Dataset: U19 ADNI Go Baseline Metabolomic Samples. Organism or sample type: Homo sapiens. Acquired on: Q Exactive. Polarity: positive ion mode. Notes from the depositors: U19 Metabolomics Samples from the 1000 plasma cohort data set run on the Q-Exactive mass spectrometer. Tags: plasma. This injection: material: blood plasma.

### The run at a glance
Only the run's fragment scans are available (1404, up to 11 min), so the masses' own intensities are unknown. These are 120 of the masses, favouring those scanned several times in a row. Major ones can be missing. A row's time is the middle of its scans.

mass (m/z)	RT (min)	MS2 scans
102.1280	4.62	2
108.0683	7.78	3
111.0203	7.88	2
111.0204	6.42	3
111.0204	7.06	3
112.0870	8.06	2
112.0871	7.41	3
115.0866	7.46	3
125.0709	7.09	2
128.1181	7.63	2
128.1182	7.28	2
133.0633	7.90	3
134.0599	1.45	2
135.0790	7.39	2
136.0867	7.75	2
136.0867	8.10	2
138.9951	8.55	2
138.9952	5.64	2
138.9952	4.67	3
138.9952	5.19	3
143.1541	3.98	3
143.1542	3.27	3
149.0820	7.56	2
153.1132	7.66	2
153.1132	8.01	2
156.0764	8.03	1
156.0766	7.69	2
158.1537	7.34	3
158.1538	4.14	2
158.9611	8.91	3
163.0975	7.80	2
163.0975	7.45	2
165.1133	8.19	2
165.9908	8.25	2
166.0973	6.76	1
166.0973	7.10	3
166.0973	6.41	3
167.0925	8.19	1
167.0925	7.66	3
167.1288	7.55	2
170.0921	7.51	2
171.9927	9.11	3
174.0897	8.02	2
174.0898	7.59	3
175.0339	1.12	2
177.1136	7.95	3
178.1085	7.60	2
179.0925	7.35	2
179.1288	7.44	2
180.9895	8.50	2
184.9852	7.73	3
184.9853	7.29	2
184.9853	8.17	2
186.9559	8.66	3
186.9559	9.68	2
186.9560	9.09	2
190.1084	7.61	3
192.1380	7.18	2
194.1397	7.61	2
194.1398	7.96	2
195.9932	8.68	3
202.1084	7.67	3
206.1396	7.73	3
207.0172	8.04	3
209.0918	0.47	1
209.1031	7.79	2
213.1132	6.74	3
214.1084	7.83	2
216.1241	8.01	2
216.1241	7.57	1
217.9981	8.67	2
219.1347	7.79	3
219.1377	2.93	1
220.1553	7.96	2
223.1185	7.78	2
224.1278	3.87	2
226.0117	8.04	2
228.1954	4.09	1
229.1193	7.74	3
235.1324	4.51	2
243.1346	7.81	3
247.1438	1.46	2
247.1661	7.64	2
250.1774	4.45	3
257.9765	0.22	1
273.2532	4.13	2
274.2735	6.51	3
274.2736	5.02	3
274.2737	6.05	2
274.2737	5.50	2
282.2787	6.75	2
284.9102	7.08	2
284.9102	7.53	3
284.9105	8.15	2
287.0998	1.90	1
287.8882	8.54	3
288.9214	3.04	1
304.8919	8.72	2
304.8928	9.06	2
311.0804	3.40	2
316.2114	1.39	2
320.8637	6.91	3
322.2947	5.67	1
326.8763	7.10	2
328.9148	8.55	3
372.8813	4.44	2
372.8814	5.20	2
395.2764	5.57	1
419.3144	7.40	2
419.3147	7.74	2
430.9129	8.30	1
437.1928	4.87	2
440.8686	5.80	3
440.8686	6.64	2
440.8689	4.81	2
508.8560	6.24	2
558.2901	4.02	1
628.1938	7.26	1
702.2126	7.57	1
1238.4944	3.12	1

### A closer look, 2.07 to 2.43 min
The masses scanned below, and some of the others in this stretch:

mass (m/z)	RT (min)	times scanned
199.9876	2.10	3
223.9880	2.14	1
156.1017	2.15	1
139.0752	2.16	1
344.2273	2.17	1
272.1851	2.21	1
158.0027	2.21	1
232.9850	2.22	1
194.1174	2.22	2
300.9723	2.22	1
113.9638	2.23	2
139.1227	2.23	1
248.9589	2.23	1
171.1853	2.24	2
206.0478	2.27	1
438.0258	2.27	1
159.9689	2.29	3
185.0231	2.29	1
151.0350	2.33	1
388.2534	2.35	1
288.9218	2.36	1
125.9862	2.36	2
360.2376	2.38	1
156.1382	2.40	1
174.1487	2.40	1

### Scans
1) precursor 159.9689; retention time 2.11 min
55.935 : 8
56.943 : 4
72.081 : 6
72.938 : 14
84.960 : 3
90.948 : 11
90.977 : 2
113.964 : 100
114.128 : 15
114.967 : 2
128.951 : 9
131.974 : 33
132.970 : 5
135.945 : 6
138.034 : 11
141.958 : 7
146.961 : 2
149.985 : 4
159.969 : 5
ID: Likely inorganic or metal-containing ion. (p = 0.80)

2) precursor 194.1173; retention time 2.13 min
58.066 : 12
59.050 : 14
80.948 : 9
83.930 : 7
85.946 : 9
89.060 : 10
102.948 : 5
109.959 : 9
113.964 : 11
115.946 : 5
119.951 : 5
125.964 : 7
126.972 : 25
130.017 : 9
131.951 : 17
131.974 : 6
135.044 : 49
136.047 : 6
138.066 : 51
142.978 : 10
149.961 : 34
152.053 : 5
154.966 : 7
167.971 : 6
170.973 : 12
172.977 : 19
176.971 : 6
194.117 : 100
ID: Ion formula C11H16NO2+; adduct and structure open. A better scan would help confirm this.

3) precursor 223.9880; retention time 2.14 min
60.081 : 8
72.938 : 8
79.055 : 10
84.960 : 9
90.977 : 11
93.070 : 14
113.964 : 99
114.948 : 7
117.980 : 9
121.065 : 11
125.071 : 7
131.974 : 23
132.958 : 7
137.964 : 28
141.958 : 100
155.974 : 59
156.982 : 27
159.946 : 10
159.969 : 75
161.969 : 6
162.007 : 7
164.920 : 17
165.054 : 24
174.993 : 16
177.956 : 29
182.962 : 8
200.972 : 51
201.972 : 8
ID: Likely inorganic or metal-containing ion. (p = 0.80)

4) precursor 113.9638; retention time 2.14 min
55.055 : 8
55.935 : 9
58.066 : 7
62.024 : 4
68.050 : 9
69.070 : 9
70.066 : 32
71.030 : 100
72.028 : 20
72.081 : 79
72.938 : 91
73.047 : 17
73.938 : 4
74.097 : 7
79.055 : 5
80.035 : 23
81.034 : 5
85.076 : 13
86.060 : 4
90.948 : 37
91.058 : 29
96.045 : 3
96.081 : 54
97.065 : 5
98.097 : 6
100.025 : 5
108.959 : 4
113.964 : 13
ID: Reads as iron adduct ion (FeC2H4NO+). A better scan would help confirm this. (p = 0.95)

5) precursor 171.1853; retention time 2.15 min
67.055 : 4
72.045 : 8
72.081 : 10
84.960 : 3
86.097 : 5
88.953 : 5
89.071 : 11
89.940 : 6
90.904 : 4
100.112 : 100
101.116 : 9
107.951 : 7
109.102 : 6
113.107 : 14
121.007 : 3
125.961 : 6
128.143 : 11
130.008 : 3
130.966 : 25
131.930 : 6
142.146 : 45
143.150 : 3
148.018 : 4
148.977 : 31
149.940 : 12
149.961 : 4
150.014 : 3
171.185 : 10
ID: Likely formula C10H22N2 ([M+H]+, ion C10H23N2+). (p = 0.87).
Peak assignments: 72.081 C4H10N+ loss of C6H13N | 86.097 C5H12N+ loss of C5H11N | 100.112 C6H14N+ loss of C4H9N | 113.107 C6H13N2+ loss of C4H10 | 128.143 C8H18N+ loss of C2H5N | 171.185 precursor
Structure candidates for C10H22N2 [M+H]+, most likely first: N,N,N',N'-tetraethylethene-1,2-diamine, CCN(C=CN(CC)CC)CC, p=0.17 | not listed, p=0.83

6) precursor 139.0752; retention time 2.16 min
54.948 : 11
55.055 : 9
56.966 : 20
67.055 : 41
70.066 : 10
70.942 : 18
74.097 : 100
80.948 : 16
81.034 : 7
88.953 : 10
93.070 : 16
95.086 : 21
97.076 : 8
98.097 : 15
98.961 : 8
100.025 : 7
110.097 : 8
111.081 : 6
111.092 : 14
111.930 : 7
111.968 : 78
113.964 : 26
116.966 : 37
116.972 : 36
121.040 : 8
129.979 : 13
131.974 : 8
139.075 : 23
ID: Neutral losses: CO2 to 95.086, CH2O2 to 93.070. By mass alone: 111.081 C7H11O+, 97.076 C5H9N2+, 95.086 C7H11+, 93.070 C7H9+, 81.034 C5H5O+.

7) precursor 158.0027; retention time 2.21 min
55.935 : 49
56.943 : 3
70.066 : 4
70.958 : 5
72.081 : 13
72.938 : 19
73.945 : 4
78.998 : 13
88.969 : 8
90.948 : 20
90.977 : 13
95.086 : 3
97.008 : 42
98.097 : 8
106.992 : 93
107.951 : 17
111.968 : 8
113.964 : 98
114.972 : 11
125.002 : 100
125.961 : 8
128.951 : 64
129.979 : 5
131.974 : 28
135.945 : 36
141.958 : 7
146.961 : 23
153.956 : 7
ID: Reads as iron adduct ion (FeC5H10O2+). A better scan would help confirm this. (p = 0.94)

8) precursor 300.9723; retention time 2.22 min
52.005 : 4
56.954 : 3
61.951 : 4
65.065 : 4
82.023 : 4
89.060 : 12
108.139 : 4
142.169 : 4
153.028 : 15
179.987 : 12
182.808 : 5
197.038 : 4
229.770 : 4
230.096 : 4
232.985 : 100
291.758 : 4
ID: Likely inorganic or metal-containing ion. (p = 0.80)

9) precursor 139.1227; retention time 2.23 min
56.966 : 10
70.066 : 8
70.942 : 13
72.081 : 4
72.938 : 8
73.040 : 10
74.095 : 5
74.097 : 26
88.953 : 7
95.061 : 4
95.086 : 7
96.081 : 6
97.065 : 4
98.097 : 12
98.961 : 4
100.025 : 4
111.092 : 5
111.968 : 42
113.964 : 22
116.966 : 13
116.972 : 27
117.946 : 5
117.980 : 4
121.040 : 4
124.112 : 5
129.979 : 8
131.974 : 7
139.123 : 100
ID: Tentative composition C8H15N2+. This spectrum alone may not be enough to confirm it. Some main peaks are unassigned, so the spectrum may be mixed.

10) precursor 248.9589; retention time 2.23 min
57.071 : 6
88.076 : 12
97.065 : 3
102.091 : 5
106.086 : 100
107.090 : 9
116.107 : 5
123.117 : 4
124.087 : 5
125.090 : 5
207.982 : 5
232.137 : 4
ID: No annotation.

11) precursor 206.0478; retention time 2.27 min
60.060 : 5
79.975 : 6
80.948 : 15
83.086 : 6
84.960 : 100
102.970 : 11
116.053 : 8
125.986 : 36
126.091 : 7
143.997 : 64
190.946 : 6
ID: By mass alone: 126.091 C7H12NO+, 83.086 C6H11+.

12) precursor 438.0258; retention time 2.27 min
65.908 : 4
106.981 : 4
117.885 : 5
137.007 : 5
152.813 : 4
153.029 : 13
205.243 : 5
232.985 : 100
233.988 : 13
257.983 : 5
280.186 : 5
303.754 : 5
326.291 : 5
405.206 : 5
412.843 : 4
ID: Likely inorganic or metal-containing ion. (p = 0.80)

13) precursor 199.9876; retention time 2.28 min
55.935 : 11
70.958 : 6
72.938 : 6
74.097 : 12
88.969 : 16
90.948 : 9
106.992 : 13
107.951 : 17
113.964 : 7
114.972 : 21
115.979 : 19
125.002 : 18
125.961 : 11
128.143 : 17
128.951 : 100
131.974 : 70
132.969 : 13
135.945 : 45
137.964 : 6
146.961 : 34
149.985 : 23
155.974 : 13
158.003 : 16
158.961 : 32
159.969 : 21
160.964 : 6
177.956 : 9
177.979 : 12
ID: Likely inorganic or metal-containing ion. (p = 0.80)

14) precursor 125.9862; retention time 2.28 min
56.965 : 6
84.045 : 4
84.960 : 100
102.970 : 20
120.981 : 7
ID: Reads as calcium adduct ion (CaC3H4NO2+). (p = 0.65)

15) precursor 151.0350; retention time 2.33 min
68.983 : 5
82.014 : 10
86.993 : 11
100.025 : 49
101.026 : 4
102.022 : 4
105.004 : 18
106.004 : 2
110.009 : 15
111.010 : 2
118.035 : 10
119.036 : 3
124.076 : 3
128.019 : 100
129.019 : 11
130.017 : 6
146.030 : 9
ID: Reads as magnesium adduct ion (MgC5H7N2O2+). (p = 0.79)

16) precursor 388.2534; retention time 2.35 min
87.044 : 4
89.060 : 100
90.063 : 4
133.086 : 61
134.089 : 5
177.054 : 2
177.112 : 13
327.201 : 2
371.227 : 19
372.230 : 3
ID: Likely Octaethylene glycol, OCCOCCOCCOCCOCCOCCOCCOCCO (C16H34O9, [M+NH4]+). (p = 0.90). Class: Organooxygen compounds.
Peak assignments: 87.044 C4H7O2+ | 89.060 C4H9O2+ | 133.086 C6H13O3+ | 177.112 C8H17O4+ | 371.227 C16H35O9+ loss of NH3
Structure candidates for C16H34O9 [M+NH4]+, most likely first: Octaethylene glycol, OCCOCCOCCOCCOCCOCCOCCOCCO, p=0.90 | not listed, p=0.10

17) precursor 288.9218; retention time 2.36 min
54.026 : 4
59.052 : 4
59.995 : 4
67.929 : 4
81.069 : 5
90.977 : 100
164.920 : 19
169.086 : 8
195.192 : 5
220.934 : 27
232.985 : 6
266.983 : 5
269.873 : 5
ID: Likely inorganic or metal-containing ion. A better scan would help confirm this. (p = 0.78)

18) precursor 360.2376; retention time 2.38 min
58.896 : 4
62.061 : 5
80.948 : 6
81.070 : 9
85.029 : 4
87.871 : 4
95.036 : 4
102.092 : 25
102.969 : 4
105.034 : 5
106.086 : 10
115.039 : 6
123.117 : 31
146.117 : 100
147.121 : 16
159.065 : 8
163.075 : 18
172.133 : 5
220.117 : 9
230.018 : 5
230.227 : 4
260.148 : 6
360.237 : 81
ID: Tentative composition C18H34NO6+. A better scan would help confirm this. (p = 0.71).
Peak assignments: 62.061 C2H8NO+ | 81.070 C6H9+ | 102.092 C5H12NO+ | 105.034 C7H5O+ | 106.086 C4H12NO2+ | 115.039 C5H7O3+ | 123.117 C9H15+ | 146.117 C7H16NO2+ | 159.065 C7H11O4+ | 163.075 C10H11O2+ | 172.133 C9H18NO2+ | 220.117 C9H18NO5+ | 260.148 C12H22NO5+ | 360.237 precursor
Structure candidates for C18H33NO6 [M+H]+, most likely first: CC(C)(O)CON1C(C)(C)CC(OC(=O)CCCC(=O)O)CC1(C)C, p=0.08 | COC(=O)CCC(=O)OC1CC(C)(C)N(OCC(C)(C)O)C(C)(C)C1, p=0.03 | CC1(C)CC(O)CC(C)(C)N1CCOC(=O)CCCC(=O)OCCO (in silico), p=0.03 | not listed, p=0.86

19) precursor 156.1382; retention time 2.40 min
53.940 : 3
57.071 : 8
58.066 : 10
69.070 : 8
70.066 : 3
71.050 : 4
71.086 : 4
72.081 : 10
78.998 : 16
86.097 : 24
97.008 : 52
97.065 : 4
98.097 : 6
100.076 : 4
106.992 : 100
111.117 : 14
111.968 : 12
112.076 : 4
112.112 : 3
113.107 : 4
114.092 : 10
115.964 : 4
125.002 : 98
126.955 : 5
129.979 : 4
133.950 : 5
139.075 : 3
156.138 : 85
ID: Tentative composition C9H18NO+. Some main peaks are unassigned, so the spectrum may be mixed.

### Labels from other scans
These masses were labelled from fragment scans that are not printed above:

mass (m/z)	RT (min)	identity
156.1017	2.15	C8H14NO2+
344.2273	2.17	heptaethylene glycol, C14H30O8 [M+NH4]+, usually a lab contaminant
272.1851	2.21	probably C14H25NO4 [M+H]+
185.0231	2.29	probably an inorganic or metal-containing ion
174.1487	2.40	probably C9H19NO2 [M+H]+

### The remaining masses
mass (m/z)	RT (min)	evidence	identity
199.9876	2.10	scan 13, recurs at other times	probably an inorganic or metal-containing ion (perhaps background, or a peak's tail)
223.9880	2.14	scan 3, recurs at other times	probably an inorganic or metal-containing ion (perhaps background, or a peak's tail)
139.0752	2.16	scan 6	unknown
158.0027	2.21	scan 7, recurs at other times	probably an iron adduct ion (perhaps background, or a peak's tail)
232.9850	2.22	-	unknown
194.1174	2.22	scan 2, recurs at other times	probably C11H16NO2+ (perhaps background, or a peak's tail)
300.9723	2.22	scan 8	probably an inorganic or metal-containing ion
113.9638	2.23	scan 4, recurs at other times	probably an iron adduct ion (perhaps background, or a peak's tail)
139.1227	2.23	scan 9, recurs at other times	tentatively C8H15N2+ (the spectrum may be mixed) (perhaps background, or a peak's tail)
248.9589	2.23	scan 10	unknown
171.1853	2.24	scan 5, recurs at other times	probably C10H22N2 [M+H]+ (perhaps background, or a peak's tail)
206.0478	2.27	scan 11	unknown
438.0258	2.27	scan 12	probably an inorganic or metal-containing ion
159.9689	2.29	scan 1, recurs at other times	probably an inorganic or metal-containing ion (perhaps background, or a peak's tail)
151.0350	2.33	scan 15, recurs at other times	probably a magnesium adduct ion (perhaps background, or a peak's tail)
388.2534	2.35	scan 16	likely Octaethylene glycol, C16H34O9 [M+NH4]+, usually a lab contaminant
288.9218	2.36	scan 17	probably an inorganic or metal-containing ion
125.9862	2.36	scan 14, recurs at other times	probably a calcium adduct ion (perhaps background, or a peak's tail)
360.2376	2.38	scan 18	tentatively C18H34NO6+
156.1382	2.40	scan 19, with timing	probably [M+H-H2O]+ of the molecule that gives 174.1487 (C9H19NO2)

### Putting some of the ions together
- At 2.40 min, 2 masses probably come from one molecule, C9H19NO2: 174.1487 [M+H]+ and 156.1382 [M+H-H2O]+.